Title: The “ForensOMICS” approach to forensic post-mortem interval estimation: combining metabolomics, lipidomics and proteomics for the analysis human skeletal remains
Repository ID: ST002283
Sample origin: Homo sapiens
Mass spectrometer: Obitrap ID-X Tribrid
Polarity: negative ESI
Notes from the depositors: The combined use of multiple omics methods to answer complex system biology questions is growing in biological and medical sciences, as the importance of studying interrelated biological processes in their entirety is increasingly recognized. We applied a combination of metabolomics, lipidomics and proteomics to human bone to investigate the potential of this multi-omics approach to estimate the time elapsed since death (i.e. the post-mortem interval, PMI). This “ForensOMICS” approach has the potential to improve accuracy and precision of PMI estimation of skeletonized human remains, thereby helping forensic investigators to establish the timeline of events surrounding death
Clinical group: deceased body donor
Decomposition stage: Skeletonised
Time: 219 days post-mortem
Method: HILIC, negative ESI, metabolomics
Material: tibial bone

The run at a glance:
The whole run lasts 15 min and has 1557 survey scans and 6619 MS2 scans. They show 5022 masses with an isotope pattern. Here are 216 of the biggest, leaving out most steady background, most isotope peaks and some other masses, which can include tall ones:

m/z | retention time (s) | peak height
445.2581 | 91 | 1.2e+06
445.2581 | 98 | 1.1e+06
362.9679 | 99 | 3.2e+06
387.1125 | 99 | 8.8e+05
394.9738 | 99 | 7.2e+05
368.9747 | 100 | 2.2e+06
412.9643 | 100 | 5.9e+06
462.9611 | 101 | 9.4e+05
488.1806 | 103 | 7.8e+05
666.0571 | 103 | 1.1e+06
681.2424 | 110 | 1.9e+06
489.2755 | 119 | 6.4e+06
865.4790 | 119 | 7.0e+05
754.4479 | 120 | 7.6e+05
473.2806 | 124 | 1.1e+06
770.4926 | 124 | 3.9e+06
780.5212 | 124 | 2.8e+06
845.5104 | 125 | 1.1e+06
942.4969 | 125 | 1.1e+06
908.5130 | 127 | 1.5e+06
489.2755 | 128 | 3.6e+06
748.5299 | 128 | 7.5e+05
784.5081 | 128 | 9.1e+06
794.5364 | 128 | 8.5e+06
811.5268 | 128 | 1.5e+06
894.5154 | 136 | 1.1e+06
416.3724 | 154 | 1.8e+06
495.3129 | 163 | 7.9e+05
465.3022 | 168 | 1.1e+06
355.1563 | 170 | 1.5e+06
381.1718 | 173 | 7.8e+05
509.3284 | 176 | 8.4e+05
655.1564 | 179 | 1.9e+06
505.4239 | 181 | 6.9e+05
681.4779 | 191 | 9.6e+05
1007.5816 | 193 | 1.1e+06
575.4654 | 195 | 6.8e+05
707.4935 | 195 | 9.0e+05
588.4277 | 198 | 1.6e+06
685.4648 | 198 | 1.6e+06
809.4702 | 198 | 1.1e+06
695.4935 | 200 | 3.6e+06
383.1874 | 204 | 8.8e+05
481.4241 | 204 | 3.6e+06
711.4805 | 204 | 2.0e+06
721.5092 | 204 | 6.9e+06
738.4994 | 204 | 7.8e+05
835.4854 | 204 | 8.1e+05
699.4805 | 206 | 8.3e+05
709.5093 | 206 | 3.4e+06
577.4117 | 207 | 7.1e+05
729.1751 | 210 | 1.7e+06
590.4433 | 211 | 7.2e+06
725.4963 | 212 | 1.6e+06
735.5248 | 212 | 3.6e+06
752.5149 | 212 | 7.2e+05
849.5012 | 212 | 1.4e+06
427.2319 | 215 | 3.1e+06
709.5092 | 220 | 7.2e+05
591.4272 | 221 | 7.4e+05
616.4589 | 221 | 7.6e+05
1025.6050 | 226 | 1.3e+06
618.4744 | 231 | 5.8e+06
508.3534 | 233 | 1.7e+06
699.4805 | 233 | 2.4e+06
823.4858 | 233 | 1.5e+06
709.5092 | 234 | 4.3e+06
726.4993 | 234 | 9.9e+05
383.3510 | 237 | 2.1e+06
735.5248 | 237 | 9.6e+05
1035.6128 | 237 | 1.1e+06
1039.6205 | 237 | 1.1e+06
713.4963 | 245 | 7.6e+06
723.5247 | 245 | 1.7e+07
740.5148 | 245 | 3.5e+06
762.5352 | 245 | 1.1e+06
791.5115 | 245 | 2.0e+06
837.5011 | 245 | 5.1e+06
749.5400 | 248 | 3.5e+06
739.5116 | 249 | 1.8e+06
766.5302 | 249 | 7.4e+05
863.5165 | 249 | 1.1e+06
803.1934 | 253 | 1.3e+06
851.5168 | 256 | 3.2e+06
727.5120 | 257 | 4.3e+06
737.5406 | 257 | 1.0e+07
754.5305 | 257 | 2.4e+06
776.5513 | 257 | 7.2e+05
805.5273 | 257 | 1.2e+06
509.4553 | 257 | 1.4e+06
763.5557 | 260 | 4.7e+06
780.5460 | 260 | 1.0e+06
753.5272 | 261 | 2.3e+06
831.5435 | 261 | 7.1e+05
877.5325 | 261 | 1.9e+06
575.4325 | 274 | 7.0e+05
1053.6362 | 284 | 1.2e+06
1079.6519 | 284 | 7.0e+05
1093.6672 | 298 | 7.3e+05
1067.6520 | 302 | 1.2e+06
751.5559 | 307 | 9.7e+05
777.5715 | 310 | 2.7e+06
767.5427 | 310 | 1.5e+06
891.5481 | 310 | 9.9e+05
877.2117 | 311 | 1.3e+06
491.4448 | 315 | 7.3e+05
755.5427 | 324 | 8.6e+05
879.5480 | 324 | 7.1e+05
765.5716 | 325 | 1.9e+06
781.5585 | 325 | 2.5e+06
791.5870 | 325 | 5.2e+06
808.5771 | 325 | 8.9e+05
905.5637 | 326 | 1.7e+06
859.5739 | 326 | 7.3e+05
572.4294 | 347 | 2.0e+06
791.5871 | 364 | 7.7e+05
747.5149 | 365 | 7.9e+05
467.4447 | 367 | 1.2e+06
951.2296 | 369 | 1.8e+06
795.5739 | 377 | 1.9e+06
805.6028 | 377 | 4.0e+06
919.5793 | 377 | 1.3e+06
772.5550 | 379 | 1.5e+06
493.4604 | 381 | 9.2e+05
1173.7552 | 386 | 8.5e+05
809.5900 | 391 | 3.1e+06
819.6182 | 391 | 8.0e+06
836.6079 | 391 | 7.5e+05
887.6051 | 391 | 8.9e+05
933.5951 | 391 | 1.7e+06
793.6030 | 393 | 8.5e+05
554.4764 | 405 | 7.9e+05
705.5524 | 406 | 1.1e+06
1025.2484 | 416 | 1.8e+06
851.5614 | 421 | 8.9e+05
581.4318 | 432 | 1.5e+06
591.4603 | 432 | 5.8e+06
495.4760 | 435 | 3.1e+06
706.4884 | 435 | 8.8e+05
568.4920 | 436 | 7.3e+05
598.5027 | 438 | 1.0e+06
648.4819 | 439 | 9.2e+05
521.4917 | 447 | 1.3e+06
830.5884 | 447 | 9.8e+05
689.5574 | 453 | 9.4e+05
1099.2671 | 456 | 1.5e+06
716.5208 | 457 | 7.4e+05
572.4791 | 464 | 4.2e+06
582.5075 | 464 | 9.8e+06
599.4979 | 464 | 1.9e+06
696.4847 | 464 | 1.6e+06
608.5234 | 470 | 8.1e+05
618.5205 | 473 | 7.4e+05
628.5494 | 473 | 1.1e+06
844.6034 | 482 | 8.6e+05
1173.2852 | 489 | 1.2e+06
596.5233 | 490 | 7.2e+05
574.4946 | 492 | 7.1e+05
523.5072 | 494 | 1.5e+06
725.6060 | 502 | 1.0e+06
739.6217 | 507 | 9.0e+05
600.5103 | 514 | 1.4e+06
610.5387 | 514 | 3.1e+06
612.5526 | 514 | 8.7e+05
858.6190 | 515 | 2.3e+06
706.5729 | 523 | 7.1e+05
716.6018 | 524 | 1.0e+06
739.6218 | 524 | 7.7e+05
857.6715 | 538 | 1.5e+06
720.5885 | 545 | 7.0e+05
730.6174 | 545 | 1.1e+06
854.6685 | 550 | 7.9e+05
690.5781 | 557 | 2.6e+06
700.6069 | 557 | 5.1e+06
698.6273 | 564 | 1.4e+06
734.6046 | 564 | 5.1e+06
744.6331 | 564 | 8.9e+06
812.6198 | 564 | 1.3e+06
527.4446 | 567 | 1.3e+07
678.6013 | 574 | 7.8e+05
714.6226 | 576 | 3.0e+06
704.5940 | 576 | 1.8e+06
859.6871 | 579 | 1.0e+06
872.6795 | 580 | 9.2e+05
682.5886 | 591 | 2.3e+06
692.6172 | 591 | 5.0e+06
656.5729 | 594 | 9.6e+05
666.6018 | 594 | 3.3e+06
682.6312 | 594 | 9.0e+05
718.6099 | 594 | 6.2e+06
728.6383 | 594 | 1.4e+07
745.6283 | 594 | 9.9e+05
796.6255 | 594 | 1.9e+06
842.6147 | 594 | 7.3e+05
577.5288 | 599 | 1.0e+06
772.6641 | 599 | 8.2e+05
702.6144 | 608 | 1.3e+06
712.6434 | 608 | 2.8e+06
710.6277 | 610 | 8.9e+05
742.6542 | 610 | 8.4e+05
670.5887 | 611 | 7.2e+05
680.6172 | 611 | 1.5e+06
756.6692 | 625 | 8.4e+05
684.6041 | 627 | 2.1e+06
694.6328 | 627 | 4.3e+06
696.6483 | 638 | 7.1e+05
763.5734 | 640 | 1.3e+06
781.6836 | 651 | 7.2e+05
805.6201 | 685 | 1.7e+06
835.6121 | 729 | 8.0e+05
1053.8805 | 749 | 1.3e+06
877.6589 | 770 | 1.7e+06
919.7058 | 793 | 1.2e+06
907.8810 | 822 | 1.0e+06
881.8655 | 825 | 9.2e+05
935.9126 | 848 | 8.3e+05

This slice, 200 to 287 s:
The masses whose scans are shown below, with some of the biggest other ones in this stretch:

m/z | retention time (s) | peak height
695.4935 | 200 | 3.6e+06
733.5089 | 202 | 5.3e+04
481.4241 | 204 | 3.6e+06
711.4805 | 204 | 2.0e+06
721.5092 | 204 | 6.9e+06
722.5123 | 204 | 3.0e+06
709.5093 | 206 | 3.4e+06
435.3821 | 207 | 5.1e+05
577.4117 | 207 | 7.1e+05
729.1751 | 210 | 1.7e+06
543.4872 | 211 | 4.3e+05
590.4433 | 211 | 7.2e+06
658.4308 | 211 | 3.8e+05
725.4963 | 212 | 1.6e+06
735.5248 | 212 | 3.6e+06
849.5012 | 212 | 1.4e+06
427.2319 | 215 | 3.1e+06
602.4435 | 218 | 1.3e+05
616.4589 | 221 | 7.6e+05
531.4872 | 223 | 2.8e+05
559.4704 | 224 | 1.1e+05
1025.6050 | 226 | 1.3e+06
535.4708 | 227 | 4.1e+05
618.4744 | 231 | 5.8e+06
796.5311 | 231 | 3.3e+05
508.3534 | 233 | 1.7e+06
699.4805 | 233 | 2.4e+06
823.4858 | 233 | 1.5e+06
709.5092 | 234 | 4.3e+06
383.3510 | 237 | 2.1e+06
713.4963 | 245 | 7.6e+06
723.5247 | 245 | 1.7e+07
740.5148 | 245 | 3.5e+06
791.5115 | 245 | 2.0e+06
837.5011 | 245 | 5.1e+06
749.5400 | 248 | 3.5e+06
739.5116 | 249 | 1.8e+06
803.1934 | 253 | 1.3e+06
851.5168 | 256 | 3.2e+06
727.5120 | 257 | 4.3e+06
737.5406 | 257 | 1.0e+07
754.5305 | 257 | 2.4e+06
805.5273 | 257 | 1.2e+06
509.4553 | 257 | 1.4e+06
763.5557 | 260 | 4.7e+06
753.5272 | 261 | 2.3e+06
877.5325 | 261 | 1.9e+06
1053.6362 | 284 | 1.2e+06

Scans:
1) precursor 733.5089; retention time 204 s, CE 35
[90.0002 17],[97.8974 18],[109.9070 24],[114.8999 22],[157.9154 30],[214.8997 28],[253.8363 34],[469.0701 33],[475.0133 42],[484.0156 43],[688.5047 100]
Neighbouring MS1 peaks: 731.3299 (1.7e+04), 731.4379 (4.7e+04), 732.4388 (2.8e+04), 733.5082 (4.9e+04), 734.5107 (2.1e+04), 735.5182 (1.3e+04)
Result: Ion formula probably C39H73O12-. This ion alone may not settle the call. Some main peaks are unassigned, so the spectrum may be mixed.

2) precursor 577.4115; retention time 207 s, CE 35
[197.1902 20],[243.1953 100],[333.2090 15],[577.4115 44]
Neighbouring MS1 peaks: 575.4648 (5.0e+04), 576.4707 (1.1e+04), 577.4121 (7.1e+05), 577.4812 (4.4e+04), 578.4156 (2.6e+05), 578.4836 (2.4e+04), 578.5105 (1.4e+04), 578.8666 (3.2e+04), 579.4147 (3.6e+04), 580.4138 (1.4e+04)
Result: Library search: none. Candidate ion formulas, none certain: C34H57O7- 0.75. Top candidate: [M-H]- of C34H58O7. Under C34H57O7-: peaks explained: 333.2090 C20H29O4-, 243.1953 C14H27O3-, 197.1902 C13H25O-.

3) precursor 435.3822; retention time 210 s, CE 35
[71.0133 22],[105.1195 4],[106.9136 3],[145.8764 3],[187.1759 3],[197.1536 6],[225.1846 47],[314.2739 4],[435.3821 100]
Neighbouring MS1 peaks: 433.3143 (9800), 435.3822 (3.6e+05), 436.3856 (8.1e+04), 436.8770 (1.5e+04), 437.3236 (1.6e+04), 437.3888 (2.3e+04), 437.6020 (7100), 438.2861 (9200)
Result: Ion formula probably C28H51O3-. Possibly formed in the source.
Annotated peaks: m/z 71.0133 C3H3O2-; m/z 197.1536 C12H21O2-; m/z 225.1846 C14H25O2-; m/z 435.3821 precursor

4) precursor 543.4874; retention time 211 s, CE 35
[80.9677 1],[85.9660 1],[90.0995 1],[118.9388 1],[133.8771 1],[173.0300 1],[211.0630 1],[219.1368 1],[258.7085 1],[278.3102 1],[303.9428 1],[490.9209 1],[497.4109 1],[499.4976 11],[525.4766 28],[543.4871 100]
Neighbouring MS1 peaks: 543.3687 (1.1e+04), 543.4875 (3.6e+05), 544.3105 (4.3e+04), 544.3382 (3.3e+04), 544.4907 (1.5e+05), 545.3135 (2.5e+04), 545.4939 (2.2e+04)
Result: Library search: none. Candidate ion formulas, none certain: C35H63N2O2- 0.91. Under C35H63N2O2-: peaks explained: 525.4766 C35H61N2O-, 499.4976 C34H63N2-. Neutral losses: H2O to 525.4766, CO2 to 499.4976.

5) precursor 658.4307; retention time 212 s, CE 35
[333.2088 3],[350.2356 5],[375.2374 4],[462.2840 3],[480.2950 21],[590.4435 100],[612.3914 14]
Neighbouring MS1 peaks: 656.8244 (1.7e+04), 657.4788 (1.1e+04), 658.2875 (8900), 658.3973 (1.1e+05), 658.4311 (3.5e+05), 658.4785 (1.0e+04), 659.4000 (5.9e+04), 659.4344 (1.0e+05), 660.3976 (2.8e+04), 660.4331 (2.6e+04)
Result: [M-H+HCOONa]- of C32H65NO6S; a weak lead is CC(C)CCCCCCCCCCCC(O)C(CS(=O)(=O)O)NC(=O)C(O)CCCCCCCCCCC(C)C or something close to it. This ion alone may not settle the call.
Annotated peaks: m/z 612.3914 C31H59NNaO7S- (loss of C2H6O)

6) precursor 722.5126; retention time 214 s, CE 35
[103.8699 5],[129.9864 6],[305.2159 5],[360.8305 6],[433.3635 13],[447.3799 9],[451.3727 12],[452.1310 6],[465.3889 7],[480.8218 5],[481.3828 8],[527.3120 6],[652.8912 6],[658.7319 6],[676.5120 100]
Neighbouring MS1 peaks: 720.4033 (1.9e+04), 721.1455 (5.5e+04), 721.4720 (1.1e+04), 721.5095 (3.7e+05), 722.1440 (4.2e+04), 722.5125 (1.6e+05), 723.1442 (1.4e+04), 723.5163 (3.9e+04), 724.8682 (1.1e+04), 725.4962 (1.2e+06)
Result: Ion formula probably C39H69N4O8-. The selected precursor is its M+1 isotope peak.

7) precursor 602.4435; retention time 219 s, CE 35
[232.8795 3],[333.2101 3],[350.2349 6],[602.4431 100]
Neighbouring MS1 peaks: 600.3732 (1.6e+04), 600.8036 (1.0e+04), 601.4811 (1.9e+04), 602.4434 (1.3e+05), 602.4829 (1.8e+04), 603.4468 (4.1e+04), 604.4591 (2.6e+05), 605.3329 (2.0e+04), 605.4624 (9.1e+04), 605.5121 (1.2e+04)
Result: Ion formula probably C33H64NO6S-.
Ranked candidates for C33H65NO6S [M-H]-: CCCCCCCCC=CCCCCC(O)C(=O)NC(CS(=O)(=O)O)C(O)CCCCCCCCCCCCCC (0.28); other (0.72)
Annotated peaks: m/z 333.2101 C17H33O4S-; m/z 350.2349 C17H36NO4S-; m/z 602.4431 precursor

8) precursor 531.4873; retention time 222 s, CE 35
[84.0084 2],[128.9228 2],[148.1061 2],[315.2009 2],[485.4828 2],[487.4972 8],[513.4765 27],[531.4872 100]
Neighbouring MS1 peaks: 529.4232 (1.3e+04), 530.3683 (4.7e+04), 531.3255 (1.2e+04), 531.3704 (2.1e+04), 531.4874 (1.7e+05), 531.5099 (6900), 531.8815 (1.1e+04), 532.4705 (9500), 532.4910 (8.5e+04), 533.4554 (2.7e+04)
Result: Ion formula probably C34H63N2O2-.
Annotated peaks: m/z 84.0084 C3H2NO2-; m/z 485.4828 C33H61N2- (loss of CH2O2); m/z 487.4972 C33H63N2- (loss of CO2); m/z 513.4765 C34H61N2O- (loss of H2O); m/z 531.4872 precursor

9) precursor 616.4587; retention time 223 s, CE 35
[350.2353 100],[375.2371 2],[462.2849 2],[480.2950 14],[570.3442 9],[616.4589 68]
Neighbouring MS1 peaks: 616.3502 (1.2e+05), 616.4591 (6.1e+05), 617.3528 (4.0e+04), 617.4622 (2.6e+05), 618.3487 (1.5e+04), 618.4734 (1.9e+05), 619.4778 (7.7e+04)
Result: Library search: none. Candidate ion formulas, none certain: C37H62NO6- 0.46.

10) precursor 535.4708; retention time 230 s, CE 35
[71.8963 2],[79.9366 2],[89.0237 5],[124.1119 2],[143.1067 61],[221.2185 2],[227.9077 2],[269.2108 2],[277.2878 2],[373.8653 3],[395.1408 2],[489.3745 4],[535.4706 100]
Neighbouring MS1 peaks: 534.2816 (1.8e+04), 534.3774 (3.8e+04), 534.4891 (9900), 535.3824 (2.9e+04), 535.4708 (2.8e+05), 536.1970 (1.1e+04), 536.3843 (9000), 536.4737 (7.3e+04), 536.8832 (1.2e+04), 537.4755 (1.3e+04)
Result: C34H63O4-; most likely C34H64O4 as [M-H]-. No structure assigned. A better scan would help confirm this.
Ranked candidates for C34H64O4 [M-H]-: 9-octanoyloxyhexacos-15-enoic acid, CCCCCCCCCCC=CCCCCCC(CCCCCCCC(=O)O)OC(=O)CCCCCCC (0.33); other (0.67)
Annotated peaks: m/z 89.0237 C3H5O3-; m/z 143.1067 C8H15O2-; m/z 535.4706 precursor

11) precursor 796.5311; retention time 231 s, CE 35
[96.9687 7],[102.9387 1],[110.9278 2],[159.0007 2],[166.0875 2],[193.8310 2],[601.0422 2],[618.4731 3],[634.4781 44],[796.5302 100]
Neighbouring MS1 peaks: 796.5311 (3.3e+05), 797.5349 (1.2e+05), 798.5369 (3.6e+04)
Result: C40H79NO12P-; most likely C40H80NO12P as [M-H]-. No structure assigned.
Annotated peaks: m/z 96.9687 H2O4P-; m/z 618.4731 C37H64NO6-; m/z 634.4781 C34H69NO7P-; m/z 796.5302 precursor

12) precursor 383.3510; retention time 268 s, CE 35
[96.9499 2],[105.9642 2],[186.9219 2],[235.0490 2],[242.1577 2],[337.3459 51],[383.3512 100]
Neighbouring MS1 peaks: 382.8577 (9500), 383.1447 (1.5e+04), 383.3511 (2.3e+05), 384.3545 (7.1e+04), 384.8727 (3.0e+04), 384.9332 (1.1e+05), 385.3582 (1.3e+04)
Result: Ion formula probably C24H47O3-.
Annotated peaks: m/z 337.3459 C23H45O- (loss of CH2O2); m/z 383.3512 precursor

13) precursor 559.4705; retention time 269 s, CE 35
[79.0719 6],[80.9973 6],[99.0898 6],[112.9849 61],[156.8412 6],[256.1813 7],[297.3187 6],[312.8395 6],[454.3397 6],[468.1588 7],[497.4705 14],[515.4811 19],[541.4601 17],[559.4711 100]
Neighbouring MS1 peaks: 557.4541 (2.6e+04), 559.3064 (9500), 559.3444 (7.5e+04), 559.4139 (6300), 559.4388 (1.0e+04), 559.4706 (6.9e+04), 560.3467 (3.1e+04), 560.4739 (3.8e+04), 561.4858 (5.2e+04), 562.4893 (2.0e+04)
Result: C36H63O4-; most likely C36H64O4 as [M-H]-. No structure assigned. The spectrum may be mixed.

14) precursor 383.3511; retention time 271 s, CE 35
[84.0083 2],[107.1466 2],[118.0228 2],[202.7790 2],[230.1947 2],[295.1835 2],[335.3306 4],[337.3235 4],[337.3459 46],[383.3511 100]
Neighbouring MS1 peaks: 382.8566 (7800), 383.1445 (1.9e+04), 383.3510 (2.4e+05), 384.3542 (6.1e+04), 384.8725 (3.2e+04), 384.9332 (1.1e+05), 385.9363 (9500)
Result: The ion is C24H47O3-. A better scan would help confirm this.
Annotated peaks: m/z 335.3306 C23H43O- (loss of CH4O2); m/z 337.3459 C23H45O- (loss of CH2O2); m/z 383.3511 precursor

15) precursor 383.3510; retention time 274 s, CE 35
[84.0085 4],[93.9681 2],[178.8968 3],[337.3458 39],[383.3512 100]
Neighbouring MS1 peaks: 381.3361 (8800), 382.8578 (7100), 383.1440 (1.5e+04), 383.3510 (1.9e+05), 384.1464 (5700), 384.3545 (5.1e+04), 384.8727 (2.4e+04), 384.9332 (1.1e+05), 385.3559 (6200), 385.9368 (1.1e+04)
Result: Ion formula probably C24H47O3-.
Annotated peaks: m/z 337.3458 C23H45O- (loss of CH2O2); m/z 383.3512 precursor

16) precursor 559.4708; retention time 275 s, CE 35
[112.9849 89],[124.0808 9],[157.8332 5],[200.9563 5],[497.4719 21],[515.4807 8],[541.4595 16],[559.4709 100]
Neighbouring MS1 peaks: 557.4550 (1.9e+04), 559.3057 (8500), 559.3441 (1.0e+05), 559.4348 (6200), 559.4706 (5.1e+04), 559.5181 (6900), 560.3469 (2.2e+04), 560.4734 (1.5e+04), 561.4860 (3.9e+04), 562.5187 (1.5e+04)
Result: C36H63O4-; most likely C36H64O4 as [M-H]-. No structure assigned. The spectrum may be mixed.

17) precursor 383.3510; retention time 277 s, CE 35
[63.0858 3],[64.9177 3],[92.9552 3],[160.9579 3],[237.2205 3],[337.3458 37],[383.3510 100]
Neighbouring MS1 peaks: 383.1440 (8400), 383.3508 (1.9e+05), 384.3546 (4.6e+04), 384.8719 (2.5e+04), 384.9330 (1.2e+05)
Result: Ion formula probably C24H47O3-.
Annotated peaks: m/z 237.2205 C16H29O-; m/z 337.3458 C23H45O- (loss of CH2O2); m/z 383.3510 precursor

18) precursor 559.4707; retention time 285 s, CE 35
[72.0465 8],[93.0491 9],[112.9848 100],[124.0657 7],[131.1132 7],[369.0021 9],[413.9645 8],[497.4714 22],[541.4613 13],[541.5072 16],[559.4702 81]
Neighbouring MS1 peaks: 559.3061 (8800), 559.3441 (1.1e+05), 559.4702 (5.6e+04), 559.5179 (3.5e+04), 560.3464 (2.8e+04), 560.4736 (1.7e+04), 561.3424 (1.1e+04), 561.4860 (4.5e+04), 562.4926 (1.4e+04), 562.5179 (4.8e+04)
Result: The ion is C36H63O4-. This ion alone may not settle the call. The spectrum may be mixed.

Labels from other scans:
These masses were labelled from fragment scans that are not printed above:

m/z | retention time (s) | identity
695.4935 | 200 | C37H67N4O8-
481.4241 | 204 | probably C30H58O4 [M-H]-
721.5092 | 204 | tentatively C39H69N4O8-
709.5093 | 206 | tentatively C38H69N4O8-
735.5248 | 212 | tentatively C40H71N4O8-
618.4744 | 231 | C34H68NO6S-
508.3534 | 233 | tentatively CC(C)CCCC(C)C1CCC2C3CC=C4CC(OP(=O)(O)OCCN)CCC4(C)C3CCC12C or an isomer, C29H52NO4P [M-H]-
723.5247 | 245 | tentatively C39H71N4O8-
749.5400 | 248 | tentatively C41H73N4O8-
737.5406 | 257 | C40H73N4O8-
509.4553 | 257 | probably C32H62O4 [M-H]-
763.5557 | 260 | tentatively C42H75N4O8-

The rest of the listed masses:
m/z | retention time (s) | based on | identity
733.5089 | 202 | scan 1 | tentatively C39H73O12- (the spectrum may be mixed)
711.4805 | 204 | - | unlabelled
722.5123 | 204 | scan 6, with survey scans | probably an isotope peak of 721.5092
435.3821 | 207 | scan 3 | tentatively C28H51O3-
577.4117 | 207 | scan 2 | unlabelled
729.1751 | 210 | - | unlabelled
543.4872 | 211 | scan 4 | unlabelled
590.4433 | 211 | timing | probably [M-H]- of the molecule that gives 658.4308 (C32H65NO6S)
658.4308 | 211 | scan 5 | tentatively CC(C)CCCCCCCCCCCC(O)C(CS(=O)(=O)O)NC(=O)C(O)CCCCCCCCCCC(C)C or an isomer, C32H65NO6S [M-H+HCOONa]-
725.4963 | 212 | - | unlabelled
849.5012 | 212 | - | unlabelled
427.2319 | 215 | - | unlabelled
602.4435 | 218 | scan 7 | tentatively C33H64NO6S-
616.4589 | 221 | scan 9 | unlabelled
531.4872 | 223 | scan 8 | tentatively C34H63N2O2-
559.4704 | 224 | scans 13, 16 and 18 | probably C36H64O4 [M-H]- (the spectrum may be mixed)
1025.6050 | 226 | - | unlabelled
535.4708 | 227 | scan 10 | probably C34H64O4 [M-H]-
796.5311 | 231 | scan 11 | probably C40H80NO12P [M-H]-
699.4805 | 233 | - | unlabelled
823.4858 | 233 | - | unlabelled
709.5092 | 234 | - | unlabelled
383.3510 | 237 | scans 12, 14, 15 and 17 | tentatively C24H47O3-
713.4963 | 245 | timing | probably [M+Cl]- of the molecule that gives 723.5247 (tentatively C38H70N4O6)
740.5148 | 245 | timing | probably [M+NO3]- of the molecule that gives 723.5247 (tentatively C38H70N4O6)
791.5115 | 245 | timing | probably [M+HCOO+HCOONa]- of the molecule that gives 723.5247 (tentatively C38H70N4O6)
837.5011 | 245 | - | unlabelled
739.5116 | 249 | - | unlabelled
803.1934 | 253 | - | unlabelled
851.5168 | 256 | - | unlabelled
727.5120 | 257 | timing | probably [M+Cl]- of the molecule that gives 737.5406 (C39H72N4O6)
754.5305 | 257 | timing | probably [M+NO3]- of the molecule that gives 737.5406 (C39H72N4O6)
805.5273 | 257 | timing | probably [M+HCOO+HCOONa]- of the molecule that gives 737.5406 (C39H72N4O6)
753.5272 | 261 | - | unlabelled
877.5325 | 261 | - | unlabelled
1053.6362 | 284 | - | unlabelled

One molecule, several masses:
- At 211 s, 2 masses probably come from one molecule, tentatively CC(C)CCCCCCCCCCCC(O)C(CS(=O)(=O)O)NC(=O)C(O)CCCCCCCCCCC(C)C or an isomer (C32H65NO6S): 658.4308 [M-H+HCOONa]- and 590.4433 [M-H]-.
- At 245 s, 4 masses probably come from one molecule, C38H70N4O6: 723.5247 [M+HCOO]-, 713.4963 [M+Cl]-, 740.5148 [M+NO3]- and 791.5115 [M+HCOO+HCOONa]-.
- At 257 s, 4 masses probably come from one molecule, C39H72N4O6: 737.5406 [M+HCOO]-, 727.5120 [M+Cl]-, 754.5305 [M+NO3]- and 805.5273 [M+HCOO+HCOONa]-.